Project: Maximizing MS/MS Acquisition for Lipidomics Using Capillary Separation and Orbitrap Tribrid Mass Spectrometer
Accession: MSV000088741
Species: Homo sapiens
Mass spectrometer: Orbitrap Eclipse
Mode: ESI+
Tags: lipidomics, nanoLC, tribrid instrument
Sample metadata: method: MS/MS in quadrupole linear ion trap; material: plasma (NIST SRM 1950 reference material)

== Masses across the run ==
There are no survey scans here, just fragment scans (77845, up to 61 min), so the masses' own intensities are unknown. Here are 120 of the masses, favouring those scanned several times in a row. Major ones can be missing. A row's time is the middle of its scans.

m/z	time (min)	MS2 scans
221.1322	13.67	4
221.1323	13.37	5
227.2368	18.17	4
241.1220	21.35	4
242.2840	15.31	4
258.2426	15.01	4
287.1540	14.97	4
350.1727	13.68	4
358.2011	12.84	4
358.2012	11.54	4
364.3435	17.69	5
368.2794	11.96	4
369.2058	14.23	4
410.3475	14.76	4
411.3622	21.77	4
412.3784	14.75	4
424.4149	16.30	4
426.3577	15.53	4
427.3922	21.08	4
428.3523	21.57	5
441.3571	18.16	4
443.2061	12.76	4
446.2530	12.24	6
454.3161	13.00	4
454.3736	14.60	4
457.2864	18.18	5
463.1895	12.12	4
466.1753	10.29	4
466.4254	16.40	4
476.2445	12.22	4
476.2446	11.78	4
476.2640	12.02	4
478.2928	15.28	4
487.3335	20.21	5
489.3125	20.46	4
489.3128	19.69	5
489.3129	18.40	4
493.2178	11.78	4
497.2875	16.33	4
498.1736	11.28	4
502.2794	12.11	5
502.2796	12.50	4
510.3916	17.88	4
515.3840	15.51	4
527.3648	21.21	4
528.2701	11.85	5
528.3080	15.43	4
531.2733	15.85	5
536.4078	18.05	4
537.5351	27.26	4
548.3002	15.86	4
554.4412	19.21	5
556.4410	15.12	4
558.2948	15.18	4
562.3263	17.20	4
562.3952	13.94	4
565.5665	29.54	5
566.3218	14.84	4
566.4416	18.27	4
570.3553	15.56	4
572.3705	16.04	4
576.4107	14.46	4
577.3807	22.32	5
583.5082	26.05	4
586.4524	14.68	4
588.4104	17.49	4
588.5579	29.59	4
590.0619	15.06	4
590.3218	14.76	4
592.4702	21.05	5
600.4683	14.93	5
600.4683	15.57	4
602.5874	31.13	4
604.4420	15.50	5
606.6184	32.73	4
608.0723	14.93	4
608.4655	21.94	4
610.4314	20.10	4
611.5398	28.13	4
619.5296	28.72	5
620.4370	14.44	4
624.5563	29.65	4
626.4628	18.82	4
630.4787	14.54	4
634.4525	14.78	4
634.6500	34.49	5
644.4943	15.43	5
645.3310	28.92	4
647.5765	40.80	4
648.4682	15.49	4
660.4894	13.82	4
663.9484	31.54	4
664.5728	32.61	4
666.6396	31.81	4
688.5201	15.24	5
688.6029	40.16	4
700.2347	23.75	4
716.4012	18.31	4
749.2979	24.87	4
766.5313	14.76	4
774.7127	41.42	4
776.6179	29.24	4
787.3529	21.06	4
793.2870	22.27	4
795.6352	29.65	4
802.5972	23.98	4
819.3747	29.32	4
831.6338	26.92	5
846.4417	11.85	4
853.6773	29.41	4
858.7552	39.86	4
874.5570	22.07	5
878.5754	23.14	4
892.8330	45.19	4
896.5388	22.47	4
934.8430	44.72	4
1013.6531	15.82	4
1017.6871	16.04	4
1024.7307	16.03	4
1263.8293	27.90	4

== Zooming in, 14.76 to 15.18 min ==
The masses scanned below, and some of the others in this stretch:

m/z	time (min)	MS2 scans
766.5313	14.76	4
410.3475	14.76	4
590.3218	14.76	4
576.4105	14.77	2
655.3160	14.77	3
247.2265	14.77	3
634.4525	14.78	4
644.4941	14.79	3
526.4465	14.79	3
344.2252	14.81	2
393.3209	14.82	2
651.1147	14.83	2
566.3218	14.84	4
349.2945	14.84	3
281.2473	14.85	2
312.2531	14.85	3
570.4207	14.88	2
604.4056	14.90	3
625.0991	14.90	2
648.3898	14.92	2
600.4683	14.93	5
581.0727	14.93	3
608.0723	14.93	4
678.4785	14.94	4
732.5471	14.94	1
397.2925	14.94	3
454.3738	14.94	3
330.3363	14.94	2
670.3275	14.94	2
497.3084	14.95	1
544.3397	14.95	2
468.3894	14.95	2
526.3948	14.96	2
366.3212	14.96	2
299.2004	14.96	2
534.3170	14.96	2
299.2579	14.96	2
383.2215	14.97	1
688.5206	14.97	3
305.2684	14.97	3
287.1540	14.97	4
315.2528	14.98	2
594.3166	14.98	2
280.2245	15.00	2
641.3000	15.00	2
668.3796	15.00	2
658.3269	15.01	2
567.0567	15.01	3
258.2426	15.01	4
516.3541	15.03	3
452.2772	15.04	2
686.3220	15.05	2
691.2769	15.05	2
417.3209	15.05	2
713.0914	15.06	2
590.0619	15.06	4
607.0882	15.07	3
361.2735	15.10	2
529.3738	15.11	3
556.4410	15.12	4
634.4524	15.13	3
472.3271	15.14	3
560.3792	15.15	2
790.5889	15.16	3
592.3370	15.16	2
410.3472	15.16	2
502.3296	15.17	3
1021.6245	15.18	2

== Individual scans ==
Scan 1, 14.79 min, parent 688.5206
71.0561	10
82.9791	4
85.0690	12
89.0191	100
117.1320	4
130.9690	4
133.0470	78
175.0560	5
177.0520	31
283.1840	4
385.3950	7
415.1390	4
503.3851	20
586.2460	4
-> Ion formula probably C34H74NO12+. This scan alone may not settle the call. Much of the strong signal is not assigned to this ion.

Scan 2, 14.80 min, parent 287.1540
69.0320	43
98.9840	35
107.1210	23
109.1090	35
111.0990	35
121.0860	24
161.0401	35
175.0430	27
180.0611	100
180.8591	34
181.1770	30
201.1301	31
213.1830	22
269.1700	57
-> Unassigned.

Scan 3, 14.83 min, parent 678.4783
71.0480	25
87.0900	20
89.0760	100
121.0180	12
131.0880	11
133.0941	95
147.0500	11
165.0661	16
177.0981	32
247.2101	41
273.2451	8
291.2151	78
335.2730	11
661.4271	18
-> The ion is C35H68NO11+. This scan alone may not settle the call.

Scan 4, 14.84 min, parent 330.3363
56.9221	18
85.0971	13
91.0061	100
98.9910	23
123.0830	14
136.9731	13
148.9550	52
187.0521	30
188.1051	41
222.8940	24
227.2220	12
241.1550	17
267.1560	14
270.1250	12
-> Unassigned.

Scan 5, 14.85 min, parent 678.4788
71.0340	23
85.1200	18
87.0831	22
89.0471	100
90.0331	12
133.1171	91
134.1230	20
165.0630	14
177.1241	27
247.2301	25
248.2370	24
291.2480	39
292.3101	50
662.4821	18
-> The ion is C35H68NO11+. This scan alone may not settle the call.

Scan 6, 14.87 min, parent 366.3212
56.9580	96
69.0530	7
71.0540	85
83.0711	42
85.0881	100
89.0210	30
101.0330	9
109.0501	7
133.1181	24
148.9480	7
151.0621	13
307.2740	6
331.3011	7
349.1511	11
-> The ion is C19H44NO5+. This scan alone may not settle the call. Much of the strong signal is not assigned to this ion.

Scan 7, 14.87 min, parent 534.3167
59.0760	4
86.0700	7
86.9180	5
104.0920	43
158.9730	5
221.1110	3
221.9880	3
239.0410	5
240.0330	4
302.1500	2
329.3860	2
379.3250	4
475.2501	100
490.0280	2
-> The ion is C24H50NNaO8P+. This scan alone may not settle the call. Much of the strong signal is not assigned to this ion.

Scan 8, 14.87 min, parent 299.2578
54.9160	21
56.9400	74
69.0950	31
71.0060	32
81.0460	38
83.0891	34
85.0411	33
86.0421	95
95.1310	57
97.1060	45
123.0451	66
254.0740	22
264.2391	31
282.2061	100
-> Ion formula probably C18H35O3+. Much of the strong signal is not assigned to this ion.

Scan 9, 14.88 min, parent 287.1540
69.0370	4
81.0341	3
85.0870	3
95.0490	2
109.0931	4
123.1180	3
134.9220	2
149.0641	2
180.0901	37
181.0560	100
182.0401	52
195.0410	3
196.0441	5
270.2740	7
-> Ion formula probably C20H19N2+. This scan alone may not settle the call. Much of the strong signal is not assigned to this ion.

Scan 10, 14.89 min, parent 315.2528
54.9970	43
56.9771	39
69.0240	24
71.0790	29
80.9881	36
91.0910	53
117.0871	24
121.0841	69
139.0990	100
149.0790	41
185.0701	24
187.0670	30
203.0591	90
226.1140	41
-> Ion formula probably C18H35O4+. This scan alone may not settle the call. Much of the strong signal is not assigned to this ion.

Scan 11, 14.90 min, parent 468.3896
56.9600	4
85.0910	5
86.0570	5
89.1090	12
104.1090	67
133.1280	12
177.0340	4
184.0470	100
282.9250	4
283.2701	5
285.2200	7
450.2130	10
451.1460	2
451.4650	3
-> Ion formula probably C24H54NO7+. This scan alone may not settle the call. Much of the strong signal is not assigned to this ion.

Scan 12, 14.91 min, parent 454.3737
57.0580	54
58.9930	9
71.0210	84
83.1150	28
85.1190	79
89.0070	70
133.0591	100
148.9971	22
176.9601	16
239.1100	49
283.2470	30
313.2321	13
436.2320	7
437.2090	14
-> The ion is C23H52NO7+. This scan alone may not settle the call. Much of the strong signal is not assigned to this ion.

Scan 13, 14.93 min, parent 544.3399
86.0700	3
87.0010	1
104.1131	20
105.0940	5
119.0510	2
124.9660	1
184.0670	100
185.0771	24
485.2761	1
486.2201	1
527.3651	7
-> The ion is C28H51NO7P+. This scan alone may not settle the call. Much of the strong signal is not assigned to this ion.

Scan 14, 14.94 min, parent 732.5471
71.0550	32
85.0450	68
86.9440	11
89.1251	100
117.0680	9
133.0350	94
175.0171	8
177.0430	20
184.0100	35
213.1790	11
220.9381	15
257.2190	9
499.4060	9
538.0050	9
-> Ion formula probably C36H78NO13+. This scan alone may not settle the call. Much of the strong signal is not assigned to this ion.

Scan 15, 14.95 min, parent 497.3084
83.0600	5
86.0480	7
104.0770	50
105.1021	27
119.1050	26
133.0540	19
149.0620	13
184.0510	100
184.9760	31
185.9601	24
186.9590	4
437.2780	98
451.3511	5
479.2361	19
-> Not annotated.

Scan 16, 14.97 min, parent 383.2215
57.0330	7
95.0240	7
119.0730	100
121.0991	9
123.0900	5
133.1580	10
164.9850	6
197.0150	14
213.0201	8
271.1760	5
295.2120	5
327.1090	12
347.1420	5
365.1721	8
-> Unknown.

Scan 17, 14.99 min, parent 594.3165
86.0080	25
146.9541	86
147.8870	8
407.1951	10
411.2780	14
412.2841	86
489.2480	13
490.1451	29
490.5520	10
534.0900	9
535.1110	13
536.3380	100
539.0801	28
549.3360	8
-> The ion is C29H50NNaO8P+. This scan alone may not settle the call.

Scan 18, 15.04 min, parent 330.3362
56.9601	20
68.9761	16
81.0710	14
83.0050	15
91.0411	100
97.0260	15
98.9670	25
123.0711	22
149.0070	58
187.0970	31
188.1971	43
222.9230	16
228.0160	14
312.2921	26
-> Ion formula probably C20H44NO2+.

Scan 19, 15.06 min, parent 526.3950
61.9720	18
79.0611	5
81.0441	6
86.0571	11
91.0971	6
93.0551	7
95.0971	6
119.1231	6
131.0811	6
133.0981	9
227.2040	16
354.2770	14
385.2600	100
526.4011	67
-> Unassigned.

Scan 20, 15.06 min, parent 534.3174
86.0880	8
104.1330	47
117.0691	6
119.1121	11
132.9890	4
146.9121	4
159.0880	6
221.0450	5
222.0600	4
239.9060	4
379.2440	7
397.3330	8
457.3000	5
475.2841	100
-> The ion is C24H50NNaO8P+. This scan alone may not settle the call.

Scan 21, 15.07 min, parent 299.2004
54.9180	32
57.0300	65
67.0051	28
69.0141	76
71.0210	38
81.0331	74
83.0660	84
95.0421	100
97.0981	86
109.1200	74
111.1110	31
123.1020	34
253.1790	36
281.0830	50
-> Not annotated.

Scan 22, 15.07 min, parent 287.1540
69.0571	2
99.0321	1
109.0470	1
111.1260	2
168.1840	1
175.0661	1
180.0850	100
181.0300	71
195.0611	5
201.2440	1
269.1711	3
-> Ion formula probably C20H19N2+. This scan alone may not settle the call. Much of the strong signal is not assigned to this ion.

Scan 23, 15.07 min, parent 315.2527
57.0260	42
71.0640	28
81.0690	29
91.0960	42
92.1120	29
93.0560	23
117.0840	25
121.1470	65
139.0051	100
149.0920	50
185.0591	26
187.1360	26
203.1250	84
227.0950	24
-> Ion formula probably C18H35O4+. Much of the strong signal is not assigned to this ion.

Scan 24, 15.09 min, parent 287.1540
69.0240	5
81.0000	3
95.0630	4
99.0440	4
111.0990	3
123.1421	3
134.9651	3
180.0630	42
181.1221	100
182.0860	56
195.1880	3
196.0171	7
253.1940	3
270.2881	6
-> Ion formula probably C20H19N2+. This scan alone may not settle the call. Much of the strong signal is not assigned to this ion.

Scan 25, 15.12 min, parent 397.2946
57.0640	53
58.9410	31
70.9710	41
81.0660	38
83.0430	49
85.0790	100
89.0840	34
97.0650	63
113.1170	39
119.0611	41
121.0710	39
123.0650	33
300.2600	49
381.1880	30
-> No annotation.

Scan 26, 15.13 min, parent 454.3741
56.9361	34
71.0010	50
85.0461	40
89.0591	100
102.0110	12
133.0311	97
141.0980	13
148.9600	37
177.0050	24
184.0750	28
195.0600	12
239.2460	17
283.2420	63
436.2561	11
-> The ion is C23H52NO7+. This scan alone may not settle the call.

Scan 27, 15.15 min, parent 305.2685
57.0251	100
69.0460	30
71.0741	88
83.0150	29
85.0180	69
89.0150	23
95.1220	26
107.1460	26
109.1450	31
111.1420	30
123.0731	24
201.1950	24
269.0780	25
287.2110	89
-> Not annotated.

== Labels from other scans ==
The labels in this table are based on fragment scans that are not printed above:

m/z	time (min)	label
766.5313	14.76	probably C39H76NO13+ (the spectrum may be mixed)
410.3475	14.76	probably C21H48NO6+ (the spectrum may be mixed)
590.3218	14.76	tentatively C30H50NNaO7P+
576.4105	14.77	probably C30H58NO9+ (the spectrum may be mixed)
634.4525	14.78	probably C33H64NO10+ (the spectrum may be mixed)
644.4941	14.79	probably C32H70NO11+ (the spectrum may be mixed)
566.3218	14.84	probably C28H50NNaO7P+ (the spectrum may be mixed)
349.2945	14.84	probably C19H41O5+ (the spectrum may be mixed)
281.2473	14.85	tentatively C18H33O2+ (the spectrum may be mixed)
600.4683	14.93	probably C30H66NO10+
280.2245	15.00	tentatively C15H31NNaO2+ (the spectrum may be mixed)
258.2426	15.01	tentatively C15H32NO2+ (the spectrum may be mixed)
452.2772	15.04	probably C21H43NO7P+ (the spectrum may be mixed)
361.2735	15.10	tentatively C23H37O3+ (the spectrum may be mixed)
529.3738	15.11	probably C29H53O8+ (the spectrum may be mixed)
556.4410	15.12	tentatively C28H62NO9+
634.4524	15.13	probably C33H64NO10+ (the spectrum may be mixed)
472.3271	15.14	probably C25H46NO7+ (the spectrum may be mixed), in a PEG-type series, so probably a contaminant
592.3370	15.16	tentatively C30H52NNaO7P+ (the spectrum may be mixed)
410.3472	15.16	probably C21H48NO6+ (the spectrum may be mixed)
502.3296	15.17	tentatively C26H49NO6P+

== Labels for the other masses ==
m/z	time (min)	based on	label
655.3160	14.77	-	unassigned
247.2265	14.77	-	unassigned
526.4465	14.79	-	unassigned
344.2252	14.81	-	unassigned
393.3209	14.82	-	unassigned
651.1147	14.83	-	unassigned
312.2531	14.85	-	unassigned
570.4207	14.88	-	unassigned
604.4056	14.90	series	probably a PEG-type polymer or detergent, one of a series with steps of C2H4O
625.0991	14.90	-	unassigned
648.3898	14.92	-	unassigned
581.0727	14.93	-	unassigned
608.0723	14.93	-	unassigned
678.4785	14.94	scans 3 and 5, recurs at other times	probably C35H68NO11+ (perhaps background, or a peak's tail)
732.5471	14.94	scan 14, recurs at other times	tentatively C36H78NO13+ (the spectrum may be mixed) (perhaps background, or a peak's tail)
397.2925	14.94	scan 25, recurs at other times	unassigned (perhaps background, or a peak's tail)
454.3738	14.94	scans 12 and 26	probably C23H52NO7+ (the spectrum may be mixed)
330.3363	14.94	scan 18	tentatively C20H44NO2+
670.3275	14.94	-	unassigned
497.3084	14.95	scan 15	unassigned
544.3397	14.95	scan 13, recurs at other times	probably C28H51NO7P+ (the spectrum may be mixed) (perhaps background, or a peak's tail)
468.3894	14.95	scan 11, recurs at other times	tentatively C24H54NO7+ (the spectrum may be mixed) (perhaps background, or a peak's tail)
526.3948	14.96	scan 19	unassigned
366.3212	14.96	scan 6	probably C19H44NO5+ (the spectrum may be mixed)
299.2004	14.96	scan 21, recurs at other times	unassigned (perhaps background, or a peak's tail)
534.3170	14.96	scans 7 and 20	probably C24H50NNaO8P+ (the spectrum may be mixed)
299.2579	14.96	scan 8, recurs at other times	tentatively C18H35O3+ (the spectrum may be mixed) (perhaps background, or a peak's tail)
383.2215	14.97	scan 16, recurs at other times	unassigned (perhaps background, or a peak's tail)
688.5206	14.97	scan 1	tentatively C34H74NO12+ (the spectrum may be mixed)
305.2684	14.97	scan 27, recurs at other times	unassigned (perhaps background, or a peak's tail)
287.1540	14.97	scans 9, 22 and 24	tentatively C20H19N2+ (the spectrum may be mixed)
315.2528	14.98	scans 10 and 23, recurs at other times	tentatively C18H35O4+ (the spectrum may be mixed) (perhaps background, or a peak's tail)
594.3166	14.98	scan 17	probably C29H50NNaO8P+
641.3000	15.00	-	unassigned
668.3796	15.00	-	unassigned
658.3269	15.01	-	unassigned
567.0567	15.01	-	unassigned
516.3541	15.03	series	probably a PEG-type polymer or detergent, one of a series with steps of C2H4O
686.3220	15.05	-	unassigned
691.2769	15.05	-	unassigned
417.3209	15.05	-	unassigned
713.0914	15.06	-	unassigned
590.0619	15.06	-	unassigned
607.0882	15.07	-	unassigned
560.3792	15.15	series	probably a PEG-type polymer or detergent, one of a series with steps of C2H4O
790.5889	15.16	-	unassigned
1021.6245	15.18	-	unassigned